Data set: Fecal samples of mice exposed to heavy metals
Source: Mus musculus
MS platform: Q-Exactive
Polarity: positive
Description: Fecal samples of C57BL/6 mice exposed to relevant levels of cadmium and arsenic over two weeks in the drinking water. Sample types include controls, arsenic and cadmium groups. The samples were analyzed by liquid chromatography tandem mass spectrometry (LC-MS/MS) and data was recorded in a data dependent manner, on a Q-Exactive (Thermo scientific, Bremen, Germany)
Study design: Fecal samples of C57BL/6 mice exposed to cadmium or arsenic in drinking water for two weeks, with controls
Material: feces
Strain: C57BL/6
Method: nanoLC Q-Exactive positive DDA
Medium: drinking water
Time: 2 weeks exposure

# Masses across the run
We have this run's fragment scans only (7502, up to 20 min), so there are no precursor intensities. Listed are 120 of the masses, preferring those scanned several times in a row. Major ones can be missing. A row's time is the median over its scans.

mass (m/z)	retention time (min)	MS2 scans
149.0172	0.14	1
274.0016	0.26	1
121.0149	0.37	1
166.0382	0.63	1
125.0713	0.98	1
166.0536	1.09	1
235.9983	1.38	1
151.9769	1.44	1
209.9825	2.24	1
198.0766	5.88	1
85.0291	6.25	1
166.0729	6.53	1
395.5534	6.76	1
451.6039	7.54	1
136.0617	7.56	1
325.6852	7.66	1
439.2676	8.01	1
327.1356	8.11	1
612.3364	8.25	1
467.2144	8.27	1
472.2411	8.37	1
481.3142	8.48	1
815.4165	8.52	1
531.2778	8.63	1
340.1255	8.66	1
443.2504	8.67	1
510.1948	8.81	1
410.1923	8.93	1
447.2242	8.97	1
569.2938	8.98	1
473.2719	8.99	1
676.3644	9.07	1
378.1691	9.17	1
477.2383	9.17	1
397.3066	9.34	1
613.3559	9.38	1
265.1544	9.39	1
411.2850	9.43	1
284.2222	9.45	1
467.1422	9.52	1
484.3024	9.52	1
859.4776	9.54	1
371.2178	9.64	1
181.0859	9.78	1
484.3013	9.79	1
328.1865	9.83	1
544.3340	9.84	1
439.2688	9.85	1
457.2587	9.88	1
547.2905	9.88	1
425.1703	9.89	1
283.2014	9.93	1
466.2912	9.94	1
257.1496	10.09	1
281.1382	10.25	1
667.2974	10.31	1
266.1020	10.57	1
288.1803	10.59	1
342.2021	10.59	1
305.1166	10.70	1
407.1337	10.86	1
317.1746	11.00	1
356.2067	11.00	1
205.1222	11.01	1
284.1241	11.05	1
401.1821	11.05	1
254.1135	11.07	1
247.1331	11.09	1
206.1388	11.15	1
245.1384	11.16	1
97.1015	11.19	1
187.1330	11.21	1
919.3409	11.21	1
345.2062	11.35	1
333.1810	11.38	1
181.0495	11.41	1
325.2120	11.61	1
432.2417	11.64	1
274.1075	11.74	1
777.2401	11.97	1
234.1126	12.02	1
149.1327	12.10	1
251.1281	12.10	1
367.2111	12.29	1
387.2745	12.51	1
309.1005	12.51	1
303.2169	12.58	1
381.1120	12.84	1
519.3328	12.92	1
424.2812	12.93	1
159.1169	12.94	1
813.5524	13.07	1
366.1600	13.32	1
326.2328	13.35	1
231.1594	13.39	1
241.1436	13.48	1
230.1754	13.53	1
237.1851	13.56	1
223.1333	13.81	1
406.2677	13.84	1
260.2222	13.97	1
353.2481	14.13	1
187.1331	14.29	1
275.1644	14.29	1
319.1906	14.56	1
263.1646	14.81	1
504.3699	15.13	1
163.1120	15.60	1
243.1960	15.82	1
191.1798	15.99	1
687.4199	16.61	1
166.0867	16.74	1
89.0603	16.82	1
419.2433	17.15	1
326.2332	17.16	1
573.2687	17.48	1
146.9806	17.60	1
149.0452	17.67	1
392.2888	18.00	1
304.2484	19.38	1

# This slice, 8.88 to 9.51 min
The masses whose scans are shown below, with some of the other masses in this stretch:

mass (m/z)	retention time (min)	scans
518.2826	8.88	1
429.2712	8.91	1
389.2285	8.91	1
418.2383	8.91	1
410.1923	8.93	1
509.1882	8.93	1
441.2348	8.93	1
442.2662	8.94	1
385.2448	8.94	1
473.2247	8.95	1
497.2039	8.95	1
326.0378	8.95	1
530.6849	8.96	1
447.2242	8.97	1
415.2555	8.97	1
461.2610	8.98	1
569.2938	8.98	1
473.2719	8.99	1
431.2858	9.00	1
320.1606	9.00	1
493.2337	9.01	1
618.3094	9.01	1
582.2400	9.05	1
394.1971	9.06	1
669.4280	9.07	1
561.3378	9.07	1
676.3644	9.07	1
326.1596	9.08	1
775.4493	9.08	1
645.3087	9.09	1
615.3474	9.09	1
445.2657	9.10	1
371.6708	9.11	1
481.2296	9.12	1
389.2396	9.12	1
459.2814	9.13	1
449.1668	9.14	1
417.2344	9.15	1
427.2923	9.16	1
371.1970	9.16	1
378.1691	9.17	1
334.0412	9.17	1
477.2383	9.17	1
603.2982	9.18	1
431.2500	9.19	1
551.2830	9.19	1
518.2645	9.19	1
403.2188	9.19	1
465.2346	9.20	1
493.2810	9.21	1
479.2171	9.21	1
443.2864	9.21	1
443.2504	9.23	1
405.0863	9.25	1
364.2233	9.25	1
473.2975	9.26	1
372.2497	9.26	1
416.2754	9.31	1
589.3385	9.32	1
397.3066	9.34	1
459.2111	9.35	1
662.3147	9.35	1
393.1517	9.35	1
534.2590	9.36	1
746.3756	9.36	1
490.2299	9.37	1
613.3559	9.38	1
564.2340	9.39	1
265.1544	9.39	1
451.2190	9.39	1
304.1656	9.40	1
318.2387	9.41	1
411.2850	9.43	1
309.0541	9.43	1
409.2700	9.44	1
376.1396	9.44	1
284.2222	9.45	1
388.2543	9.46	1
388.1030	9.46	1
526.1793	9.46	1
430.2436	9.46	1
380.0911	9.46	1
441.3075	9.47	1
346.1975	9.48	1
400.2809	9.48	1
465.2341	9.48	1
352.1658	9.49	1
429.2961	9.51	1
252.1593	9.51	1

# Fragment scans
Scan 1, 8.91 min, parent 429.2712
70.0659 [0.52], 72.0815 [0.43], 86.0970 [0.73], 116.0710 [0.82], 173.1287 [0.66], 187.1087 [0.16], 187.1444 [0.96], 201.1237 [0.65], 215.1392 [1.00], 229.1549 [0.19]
Composition C20H37N4O6+; not identified further.
Peak formulas, by exact mass: 229.1549: C11H21N2O3+; 215.1392: C10H19N2O3+; 201.1237: C9H17N2O3+; 187.1444: C9H19N2O2+; 187.1087: C8H15N2O3+; 173.1287: C8H17N2O2+; 116.0710: C5H10NO2+; 86.0970: C5H12N+; 72.0815: C4H10N+; 70.0659: C4H8N+

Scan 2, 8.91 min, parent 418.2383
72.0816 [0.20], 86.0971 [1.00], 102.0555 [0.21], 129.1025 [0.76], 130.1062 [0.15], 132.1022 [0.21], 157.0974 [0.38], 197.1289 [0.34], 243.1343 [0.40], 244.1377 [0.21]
Ion formula probably C18H33N4O7+. What was isolated is the M+1 isotope of that ion.

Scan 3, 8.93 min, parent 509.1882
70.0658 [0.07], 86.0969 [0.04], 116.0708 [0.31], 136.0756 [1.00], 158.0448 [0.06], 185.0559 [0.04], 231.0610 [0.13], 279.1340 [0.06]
Likely formula C22H28N4O10 ([M+H]+, ion C22H29N4O10+).
Structure candidates for C22H28N4O10 [M+H]+, most likely first: NC(CC(=O)O)C(=O)NC(CC(=O)O)C(=O)NC(Cc1ccc(O)cc1)C(=O)N1CCCC1C(=O)O (in silico) 22%; none of these 78%
Peak formulas, by exact mass: 279.1340: C14H19N2O4+; 231.0610: C8H11N2O6+; 185.0559: C7H9N2O4+; 158.0448: C6H8NO4+; 136.0756: C8H10NO+; 116.0708: C5H10NO2+; 86.0969: C5H12N+; 70.0658: C4H8N+

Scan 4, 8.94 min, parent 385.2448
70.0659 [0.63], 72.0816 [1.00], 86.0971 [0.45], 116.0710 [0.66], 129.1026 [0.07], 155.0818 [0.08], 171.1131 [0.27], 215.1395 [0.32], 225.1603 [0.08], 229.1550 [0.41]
Likely formula C18H32N4O5 ([M+H]+, ion C18H33N4O5+).
Peak formulas, by exact mass: 229.1550: C11H21N2O3+; 225.1603: C12H21N2O2+; 215.1395: C10H19N2O3+; 171.1131: C8H15N2O2+; 155.0818: C7H11N2O2+; 129.1026: C6H13N2O+; 116.0710: C5H10NO2+; 86.0971: C5H12N+; 72.0816: C4H10N+; 70.0659: C4H8N+

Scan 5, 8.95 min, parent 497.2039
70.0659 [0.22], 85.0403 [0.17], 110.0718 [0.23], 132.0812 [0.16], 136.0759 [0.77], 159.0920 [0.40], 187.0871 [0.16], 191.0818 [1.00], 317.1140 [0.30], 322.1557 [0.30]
Likely NC(Cc1ccc(O)cc1)C(=O)NC(Cc1c[nH]c2ccccc12)C(=O)NC(CCC(=O)O)C(=O)O or a close isomer (C25H28N4O7, [M+H]+). Likely class: Polypeptides.
Peak formulas, by exact mass: 322.1557: C19H20N3O2+; 317.1140: C16H17N2O5+; 191.0818: C10H11N2O2+; 187.0871: C11H11N2O+; 159.0920: C10H11N2+; 136.0759: C8H10NO+; 132.0812: C9H10N+; 110.0718: C5H8N3+; 85.0403: C3H5N2O+; 70.0659: C4H8N+

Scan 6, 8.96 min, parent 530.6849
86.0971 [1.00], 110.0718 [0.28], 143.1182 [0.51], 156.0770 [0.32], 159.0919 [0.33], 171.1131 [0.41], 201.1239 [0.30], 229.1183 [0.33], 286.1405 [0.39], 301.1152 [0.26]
Fragments with one fitting formula: 159.0919 C10H11N2+, 156.0770 C6H10N3O2+, 110.0718 C5H8N3+, 86.0971 C5H12N+.

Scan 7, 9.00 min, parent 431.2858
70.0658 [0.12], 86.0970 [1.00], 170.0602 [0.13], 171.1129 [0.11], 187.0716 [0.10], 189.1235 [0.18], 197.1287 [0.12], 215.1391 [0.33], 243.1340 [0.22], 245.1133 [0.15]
Likely formula C20H38N4O6 ([M+H]+, ion C20H39N4O6+). A better scan would help confirm this.
Peak formulas, by exact mass: 245.1133: C10H17N2O5+; 243.1340: C11H19N2O4+; 215.1391: C10H19N2O3+; 197.1287: C10H17N2O2+; 189.1235: C8H17N2O3+; 187.0716: C7H11N2O4+; 171.1129: C8H15N2O2+; 170.0602: C11H8NO+; 86.0970: C5H12N+; 70.0658: C4H8N+

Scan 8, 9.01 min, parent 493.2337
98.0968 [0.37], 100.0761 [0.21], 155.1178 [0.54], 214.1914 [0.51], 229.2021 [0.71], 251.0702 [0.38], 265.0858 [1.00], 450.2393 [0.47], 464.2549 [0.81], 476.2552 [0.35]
Ion formula probably C28H33N2O6+.
Peak formulas, by exact mass: 265.0858: C17H13O3+; 251.0702: C16H11O3+; 155.1178: C8H15N2O+; 100.0761: C5H10NO+; 98.0968: C6H12N+

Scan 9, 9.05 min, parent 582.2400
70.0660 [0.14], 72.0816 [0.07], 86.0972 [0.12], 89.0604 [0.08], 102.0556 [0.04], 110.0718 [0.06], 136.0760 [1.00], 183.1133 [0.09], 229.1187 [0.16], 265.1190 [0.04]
Fragments with one fitting formula: 110.0718 C5H8N3+, 89.0604 C4H9O2+, 86.0972 C5H12N+, 72.0816 C4H10N+, 70.0660 C4H8N+.

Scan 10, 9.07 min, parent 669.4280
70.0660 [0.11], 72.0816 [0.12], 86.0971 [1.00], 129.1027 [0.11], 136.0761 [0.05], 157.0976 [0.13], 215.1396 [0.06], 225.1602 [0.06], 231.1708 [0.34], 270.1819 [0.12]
Fragments with one fitting formula: 86.0971 C5H12N+, 72.0816 C4H10N+, 70.0660 C4H8N+.

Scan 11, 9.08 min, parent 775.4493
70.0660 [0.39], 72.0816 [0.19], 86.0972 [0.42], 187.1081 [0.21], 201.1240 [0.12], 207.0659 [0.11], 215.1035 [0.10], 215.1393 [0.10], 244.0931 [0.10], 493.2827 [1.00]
Fragments with one fitting formula: 86.0972 C5H12N+, 72.0816 C4H10N+, 70.0660 C4H8N+.

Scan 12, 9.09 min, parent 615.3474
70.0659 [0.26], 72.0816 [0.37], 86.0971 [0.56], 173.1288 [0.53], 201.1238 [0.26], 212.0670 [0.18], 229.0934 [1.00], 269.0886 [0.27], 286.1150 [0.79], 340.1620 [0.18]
Fragments with one fitting formula: 86.0971 C5H12N+, 72.0816 C4H10N+, 70.0659 C4H8N+.

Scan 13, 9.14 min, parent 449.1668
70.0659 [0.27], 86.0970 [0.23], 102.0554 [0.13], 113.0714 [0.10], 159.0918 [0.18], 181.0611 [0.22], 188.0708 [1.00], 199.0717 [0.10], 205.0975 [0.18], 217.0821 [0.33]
Tentatively NC(CCC(=O)O)C(=O)NC(CC(=O)O)C(=O)NC(Cc1c[nH]c2ccccc12)C(=O)O or a related isomer (C20H24N4O8, [M+H]+).
Peak formulas, by exact mass: 217.0821: C8H13N2O5+; 205.0975: C11H13N2O2+; 199.0717: C8H11N2O4+; 188.0708: C11H10NO2+; 181.0611: C8H9N2O3+; 159.0918: C10H11N2+; 113.0714: C5H9N2O+; 102.0554: C4H8NO2+; 86.0970: C5H12N+; 70.0659: C4H8N+

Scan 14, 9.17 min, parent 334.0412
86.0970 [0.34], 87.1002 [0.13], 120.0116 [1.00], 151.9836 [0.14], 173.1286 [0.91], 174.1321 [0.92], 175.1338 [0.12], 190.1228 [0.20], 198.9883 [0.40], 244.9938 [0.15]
Ion formula probably C12H16NO6S2+. A better scan would help confirm this. Much of the strong signal is not assigned to this ion.

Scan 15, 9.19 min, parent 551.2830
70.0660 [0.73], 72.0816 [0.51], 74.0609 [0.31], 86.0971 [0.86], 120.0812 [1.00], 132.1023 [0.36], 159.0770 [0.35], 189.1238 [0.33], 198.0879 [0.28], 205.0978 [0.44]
Fragments with one fitting formula: 159.0770 C6H11N2O3+, 120.0812 C8H10N+, 86.0971 C5H12N+, 74.0609 C3H8NO+, 72.0816 C4H10N+, 70.0660 C4H8N+. Candidate ion formulas, none certain: C25H39N6O8+, score 0.09.

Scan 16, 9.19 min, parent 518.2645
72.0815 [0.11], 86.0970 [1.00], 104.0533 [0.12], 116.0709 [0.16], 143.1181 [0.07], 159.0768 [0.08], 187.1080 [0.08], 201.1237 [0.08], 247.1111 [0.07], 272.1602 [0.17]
Likely formula C22H39N5O7S ([M+H]+, ion C22H40N5O7S+).
Peak formulas, by exact mass: 272.1602: C18H24S+•; 201.1237: C9H17N2O3+; 187.1080: C8H15N2O3+; 159.0768: C6H11N2O3+; 143.1181: C7H15N2O+; 116.0709: C5H10NO2+; 104.0533: C4H10NS+; 86.0970: C5H12N+; 72.0815: C4H10N+

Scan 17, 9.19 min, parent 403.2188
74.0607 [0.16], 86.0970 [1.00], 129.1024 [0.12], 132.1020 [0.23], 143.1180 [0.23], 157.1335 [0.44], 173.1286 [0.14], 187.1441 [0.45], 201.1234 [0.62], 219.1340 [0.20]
Likely formula C17H30N4O7 ([M+H]+, ion C17H31N4O7+).
Peak formulas, by exact mass: 219.1340: C9H19N2O4+; 201.1234: C9H17N2O3+; 187.1441: C9H19N2O2+; 173.1286: C8H17N2O2+; 157.1335: C8H17N2O+; 143.1180: C7H15N2O+; 132.1020: C6H14NO2+; 129.1024: C6H13N2O+; 86.0970: C5H12N+; 74.0607: C3H8NO+

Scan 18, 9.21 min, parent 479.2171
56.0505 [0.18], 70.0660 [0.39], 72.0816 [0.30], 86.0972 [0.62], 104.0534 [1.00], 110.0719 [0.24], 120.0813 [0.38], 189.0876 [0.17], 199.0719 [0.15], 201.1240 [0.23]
Fragments with one fitting formula: 120.0813 C8H10N+, 86.0972 C5H12N+, 72.0816 C4H10N+, 70.0660 C4H8N+, 56.0505 C3H6N+. Candidate ion formulas, none certain: C19H35N4O8S+, score 0.09.

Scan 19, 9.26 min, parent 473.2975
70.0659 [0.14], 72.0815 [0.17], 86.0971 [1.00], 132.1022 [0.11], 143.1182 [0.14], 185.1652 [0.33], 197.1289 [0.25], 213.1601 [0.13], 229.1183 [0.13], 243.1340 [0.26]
Likely formula C22H40N4O7 ([M+H]+, ion C22H41N4O7+).
Peak formulas, by exact mass: 243.1340: C11H19N2O4+; 229.1183: C10H17N2O4+; 213.1601: C11H21N2O2+; 197.1289: C10H17N2O2+; 185.1652: C10H21N2O+; 143.1182: C7H15N2O+; 132.1022: C6H14NO2+; 86.0971: C5H12N+; 72.0815: C4H10N+; 70.0659: C4H8N+

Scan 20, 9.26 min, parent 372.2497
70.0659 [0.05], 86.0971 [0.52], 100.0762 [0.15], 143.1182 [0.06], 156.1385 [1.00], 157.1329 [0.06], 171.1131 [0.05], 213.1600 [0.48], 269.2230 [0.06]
Likely formula C18H33N3O5 ([M+H]+, ion C18H34N3O5+).
Peak formulas, by exact mass: 269.2230: C15H29N2O2+; 213.1600: C11H21N2O2+; 171.1131: C8H15N2O2+; 156.1385: C9H18NO+; 143.1182: C7H15N2O+; 100.0762: C5H10NO+; 86.0971: C5H12N+; 70.0659: C4H8N+

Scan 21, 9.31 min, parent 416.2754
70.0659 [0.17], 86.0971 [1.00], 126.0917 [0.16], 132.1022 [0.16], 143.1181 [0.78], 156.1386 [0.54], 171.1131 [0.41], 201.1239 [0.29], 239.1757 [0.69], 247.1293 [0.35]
Candidate ion formulas, none certain: C20H38N3O6+, score 0.67. If right, neutral C20H37N3O6, [M+H]+. If C20H38N3O6+: fragment formulas: 247.1293 C10H19N2O5+, 239.1757 C13H23N2O2+, 201.1239 C9H17N2O3+, 171.1131 C8H15N2O2+, 156.1386 C9H18NO+, 143.1181 C7H15N2O+, 132.1022 C6H14NO2+, 126.0917 C7H12NO+, 86.0971 C5H12N+, 70.0659 C4H8N+.

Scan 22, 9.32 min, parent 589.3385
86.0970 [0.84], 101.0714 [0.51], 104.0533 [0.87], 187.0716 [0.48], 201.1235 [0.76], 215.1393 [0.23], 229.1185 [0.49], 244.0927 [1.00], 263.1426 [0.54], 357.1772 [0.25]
Fragments with one fitting formula: 101.0714 C4H9N2O+, 86.0970 C5H12N+.

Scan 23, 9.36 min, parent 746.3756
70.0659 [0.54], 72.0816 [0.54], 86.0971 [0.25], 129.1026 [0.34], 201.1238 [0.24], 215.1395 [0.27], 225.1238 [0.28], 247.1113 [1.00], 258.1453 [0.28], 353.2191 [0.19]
Ion formula probably C32H56N7O11S+.
Peak formulas, by exact mass: 258.1453: C11H20N3O4+; 225.1238: C11H17N2O3+; 215.1395: C10H19N2O3+; 201.1238: C9H17N2O3+; 129.1026: C6H13N2O+; 86.0971: C5H12N+; 72.0816: C4H10N+; 70.0659: C4H8N+

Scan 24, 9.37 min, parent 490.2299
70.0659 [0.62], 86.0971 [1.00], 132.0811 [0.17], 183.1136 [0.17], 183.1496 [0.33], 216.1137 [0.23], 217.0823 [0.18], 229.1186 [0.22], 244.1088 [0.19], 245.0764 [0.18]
Likely formula C23H31N5O7 ([M+H]+, ion C23H32N5O7+).
Peak formulas, by exact mass: 245.0764: C7H11N5O5+•; 244.1088: C13H14N3O2+; 229.1186: C10H17N2O4+; 217.0823: C8H13N2O5+; 216.1137: C12H14N3O+; 183.1496: C10H19N2O+; 183.1136: C9H15N2O2+; 132.0811: C9H10N+; 86.0971: C5H12N+; 70.0659: C4H8N+

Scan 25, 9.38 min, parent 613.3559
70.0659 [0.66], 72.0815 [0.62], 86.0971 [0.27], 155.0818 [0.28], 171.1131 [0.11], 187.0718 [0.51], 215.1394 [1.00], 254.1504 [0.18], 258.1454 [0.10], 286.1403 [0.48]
Fragments with one fitting formula: 86.0971 C5H12N+, 72.0815 C4H10N+, 70.0659 C4H8N+.

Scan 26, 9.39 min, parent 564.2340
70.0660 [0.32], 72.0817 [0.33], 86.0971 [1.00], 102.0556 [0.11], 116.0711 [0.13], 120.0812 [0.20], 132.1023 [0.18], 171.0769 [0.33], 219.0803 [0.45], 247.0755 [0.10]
Fragments with one fitting formula: 171.0769 C7H11N2O3+, 120.0812 C8H10N+, 116.0711 C5H10NO2+, 102.0556 C4H8NO2+, 86.0971 C5H12N+, 72.0817 C4H10N+, 70.0660 C4H8N+.

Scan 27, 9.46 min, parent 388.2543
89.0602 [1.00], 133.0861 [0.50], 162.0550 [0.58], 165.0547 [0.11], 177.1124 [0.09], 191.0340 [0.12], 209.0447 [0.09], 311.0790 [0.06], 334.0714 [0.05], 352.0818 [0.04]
Composition C16H38NO9+; not identified further. Likely class: Organooxygen compounds.
Peak formulas, by exact mass: 177.1124: C8H17O4+; 165.0547: C9H9O3+; 162.0550: C9H8NO2+; 133.0861: C6H13O3+; 89.0602: C4H9O2+

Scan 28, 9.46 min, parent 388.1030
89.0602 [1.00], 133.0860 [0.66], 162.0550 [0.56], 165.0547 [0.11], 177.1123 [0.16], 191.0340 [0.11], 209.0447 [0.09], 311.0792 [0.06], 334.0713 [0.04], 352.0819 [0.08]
Ion formula probably C19H18NO8+.
Peak formulas, by exact mass: 352.0819: C19H14NO6+ (2 H2O lost); 334.0713: C19H12NO5+ (3 H2O lost); 311.0792: C14H15O8+ (C5H3N lost); 209.0447: C10H9O5+; 191.0340: C10H7O4+; 165.0547: C9H9O3+; 162.0550: C9H8NO2+; 89.0602: C4H9O2+

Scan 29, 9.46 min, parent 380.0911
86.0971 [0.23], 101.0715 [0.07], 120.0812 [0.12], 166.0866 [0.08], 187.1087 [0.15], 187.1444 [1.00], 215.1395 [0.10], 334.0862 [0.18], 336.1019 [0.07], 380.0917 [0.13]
Neutral losses: CH2O2 to 334.0862. Fragments with one fitting formula: 120.0812 C8H10N+, 101.0715 C4H9N2O+, 86.0971 C5H12N+.

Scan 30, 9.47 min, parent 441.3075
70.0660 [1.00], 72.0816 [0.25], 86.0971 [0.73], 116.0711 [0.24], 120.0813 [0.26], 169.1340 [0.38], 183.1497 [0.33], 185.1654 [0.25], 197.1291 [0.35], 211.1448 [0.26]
Likely formula C22H40N4O5 ([M+H]+, ion C22H41N4O5+).
Peak formulas, by exact mass: 211.1448: C11H19N2O2+; 197.1291: C10H17N2O2+; 185.1654: C10H21N2O+; 183.1497: C10H19N2O+; 169.1340: C9H17N2O+; 120.0813: C8H10N+; 116.0711: C5H10NO2+; 86.0971: C5H12N+; 72.0816: C4H10N+; 70.0660: C4H8N+

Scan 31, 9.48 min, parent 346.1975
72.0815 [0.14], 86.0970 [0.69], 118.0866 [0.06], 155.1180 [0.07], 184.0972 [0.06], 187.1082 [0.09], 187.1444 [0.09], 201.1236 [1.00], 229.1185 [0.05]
Likely formula C15H27N3O6 ([M+H]+, ion C15H28N3O6+).
Structure candidates for C15H27N3O6 [M+H]+, most likely first: Leu-Asp-Val, CC(C)CC(N)C(=O)NC(CC(=O)O)C(=O)NC(C(=O)O)C(C)C 14%; Asp-Leu-Val, CC(C)CC(NC(=O)C(N)CC(=O)O)C(=O)NC(C(=O)O)C(C)C 13%; Asp-Ile-Val, CCC(C)C(NC(=O)C(N)CC(=O)O)C(=O)NC(C(=O)O)C(C)C 8%; Ile-Asp-Val, CCC(C)C(N)C(=O)NC(CC(=O)O)C(=O)NC(C(=O)O)C(C)C 5%; none of these 60%
Peak formulas, by exact mass: 229.1185: C10H17N2O4+; 201.1236: C9H17N2O3+; 187.1444: C9H19N2O2+; 187.1082: C8H15N2O3+; 184.0972: C9H14NO3+; 155.1180: C8H15N2O+; 118.0866: C5H12NO2+; 86.0970: C5H12N+; 72.0815: C4H10N+

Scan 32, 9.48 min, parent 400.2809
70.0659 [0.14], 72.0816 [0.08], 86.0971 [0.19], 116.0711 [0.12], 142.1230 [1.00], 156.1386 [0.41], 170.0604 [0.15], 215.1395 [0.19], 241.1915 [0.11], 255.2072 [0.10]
Ion formula probably C20H38N3O5+.
Peak formulas, by exact mass: 255.2072: C14H27N2O2+; 241.1915: C13H25N2O2+; 215.1395: C10H19N2O3+; 170.0604: C11H8NO+; 156.1386: C9H18NO+; 142.1230: C8H16NO+; 116.0711: C5H10NO2+; 86.0971: C5H12N+; 72.0816: C4H10N+; 70.0659: C4H8N+

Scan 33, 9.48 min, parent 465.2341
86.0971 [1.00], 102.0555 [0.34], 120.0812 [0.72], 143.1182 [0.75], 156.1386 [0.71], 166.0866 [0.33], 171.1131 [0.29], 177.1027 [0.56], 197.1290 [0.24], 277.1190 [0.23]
Ion formula probably C22H33N4O7+.
Peak formulas, by exact mass: 277.1190: C14H17N2O4+; 197.1290: C10H17N2O2+; 177.1027: C10H13N2O+; 171.1131: C8H15N2O2+; 166.0866: C9H12NO2+; 156.1386: C9H18NO+; 143.1182: C7H15N2O+; 120.0812: C8H10N+; 102.0555: C4H8NO2+; 86.0971: C5H12N+

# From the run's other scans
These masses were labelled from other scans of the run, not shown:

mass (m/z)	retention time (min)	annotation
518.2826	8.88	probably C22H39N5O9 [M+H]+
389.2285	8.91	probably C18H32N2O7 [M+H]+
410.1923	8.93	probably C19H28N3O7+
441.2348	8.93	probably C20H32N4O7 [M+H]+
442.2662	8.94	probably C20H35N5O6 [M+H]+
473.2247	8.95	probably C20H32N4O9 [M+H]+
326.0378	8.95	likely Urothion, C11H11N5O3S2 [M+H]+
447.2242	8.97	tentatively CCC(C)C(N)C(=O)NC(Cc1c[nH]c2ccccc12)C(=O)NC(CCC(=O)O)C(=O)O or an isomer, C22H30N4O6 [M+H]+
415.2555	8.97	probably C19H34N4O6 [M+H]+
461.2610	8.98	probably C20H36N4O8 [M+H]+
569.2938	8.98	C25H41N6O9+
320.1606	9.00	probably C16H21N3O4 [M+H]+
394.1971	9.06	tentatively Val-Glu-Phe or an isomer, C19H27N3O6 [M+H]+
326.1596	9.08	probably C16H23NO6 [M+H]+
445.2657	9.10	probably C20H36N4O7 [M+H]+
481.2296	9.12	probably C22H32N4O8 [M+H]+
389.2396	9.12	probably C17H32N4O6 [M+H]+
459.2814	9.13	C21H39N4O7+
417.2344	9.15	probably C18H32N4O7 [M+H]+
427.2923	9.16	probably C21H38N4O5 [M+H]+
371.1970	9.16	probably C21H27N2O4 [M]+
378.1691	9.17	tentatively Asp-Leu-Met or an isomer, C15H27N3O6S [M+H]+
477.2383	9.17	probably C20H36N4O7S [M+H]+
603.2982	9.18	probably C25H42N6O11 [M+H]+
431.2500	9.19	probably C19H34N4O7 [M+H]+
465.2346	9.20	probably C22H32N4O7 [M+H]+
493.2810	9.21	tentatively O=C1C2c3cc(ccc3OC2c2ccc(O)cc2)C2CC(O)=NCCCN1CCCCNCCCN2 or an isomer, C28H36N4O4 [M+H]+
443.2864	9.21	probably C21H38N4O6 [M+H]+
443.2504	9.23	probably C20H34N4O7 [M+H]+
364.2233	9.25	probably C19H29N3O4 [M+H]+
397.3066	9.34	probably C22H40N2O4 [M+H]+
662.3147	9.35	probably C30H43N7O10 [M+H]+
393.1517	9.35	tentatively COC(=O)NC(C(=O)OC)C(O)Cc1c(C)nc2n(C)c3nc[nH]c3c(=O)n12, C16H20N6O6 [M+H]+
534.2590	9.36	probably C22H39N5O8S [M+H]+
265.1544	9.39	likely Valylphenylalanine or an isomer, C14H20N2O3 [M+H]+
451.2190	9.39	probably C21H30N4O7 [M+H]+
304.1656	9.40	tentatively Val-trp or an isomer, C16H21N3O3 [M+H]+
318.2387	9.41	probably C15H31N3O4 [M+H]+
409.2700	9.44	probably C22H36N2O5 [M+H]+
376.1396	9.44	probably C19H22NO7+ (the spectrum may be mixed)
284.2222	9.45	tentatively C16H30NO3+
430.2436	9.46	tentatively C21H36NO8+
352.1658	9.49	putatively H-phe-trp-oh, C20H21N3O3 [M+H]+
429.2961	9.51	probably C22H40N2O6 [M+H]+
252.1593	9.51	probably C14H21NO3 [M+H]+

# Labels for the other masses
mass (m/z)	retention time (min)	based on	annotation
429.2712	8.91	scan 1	C20H37N4O6+
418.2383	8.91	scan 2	perhaps an isotope peak of C18H33N4O7+
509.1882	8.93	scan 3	probably C22H28N4O10 [M+H]+
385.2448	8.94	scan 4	probably C18H32N4O5 [M+H]+
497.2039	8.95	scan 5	likely NC(Cc1ccc(O)cc1)C(=O)NC(Cc1c[nH]c2ccccc12)C(=O)NC(CCC(=O)O)C(=O)O or an isomer, C25H28N4O7 [M+H]+
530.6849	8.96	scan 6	no label
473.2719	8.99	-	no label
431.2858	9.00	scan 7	probably C20H38N4O6 [M+H]+
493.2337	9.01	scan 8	tentatively C28H33N2O6+
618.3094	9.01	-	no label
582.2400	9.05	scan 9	no label
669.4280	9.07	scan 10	no label
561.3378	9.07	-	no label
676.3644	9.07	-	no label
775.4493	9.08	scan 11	no label
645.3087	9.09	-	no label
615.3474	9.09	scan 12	no label
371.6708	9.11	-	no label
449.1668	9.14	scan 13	tentatively NC(CCC(=O)O)C(=O)NC(CC(=O)O)C(=O)NC(Cc1c[nH]c2ccccc12)C(=O)O or an isomer, C20H24N4O8 [M+H]+
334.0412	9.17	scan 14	tentatively C12H16NO6S2+ (the spectrum may be mixed)
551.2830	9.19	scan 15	no label
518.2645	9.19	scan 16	probably C22H39N5O7S [M+H]+
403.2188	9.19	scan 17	probably C17H30N4O7 [M+H]+
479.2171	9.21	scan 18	no label
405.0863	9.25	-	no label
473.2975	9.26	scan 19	probably C22H40N4O7 [M+H]+
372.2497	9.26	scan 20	probably C18H33N3O5 [M+H]+
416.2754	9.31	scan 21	no label
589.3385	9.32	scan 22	no label
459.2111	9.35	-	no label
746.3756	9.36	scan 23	tentatively C32H56N7O11S+
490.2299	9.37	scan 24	probably C23H31N5O7 [M+H]+
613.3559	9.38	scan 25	no label
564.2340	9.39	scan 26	no label
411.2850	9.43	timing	probably [M+H-H2O]+ of the molecule that gives 429.2961 (C22H40N2O6)
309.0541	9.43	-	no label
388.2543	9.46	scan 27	C16H38NO9+
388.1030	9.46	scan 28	tentatively C19H18NO8+
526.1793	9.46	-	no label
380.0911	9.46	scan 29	no label
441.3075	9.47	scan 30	probably C22H40N4O5 [M+H]+
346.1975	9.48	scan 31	probably C15H27N3O6 [M+H]+
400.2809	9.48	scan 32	tentatively C20H38N3O5+
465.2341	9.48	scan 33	tentatively C22H33N4O7+

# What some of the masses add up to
- At 9.51 min, 2 masses probably come from one molecule, C22H40N2O6: 429.2961 [M+H]+ and 411.2850 [M+H-H2O]+.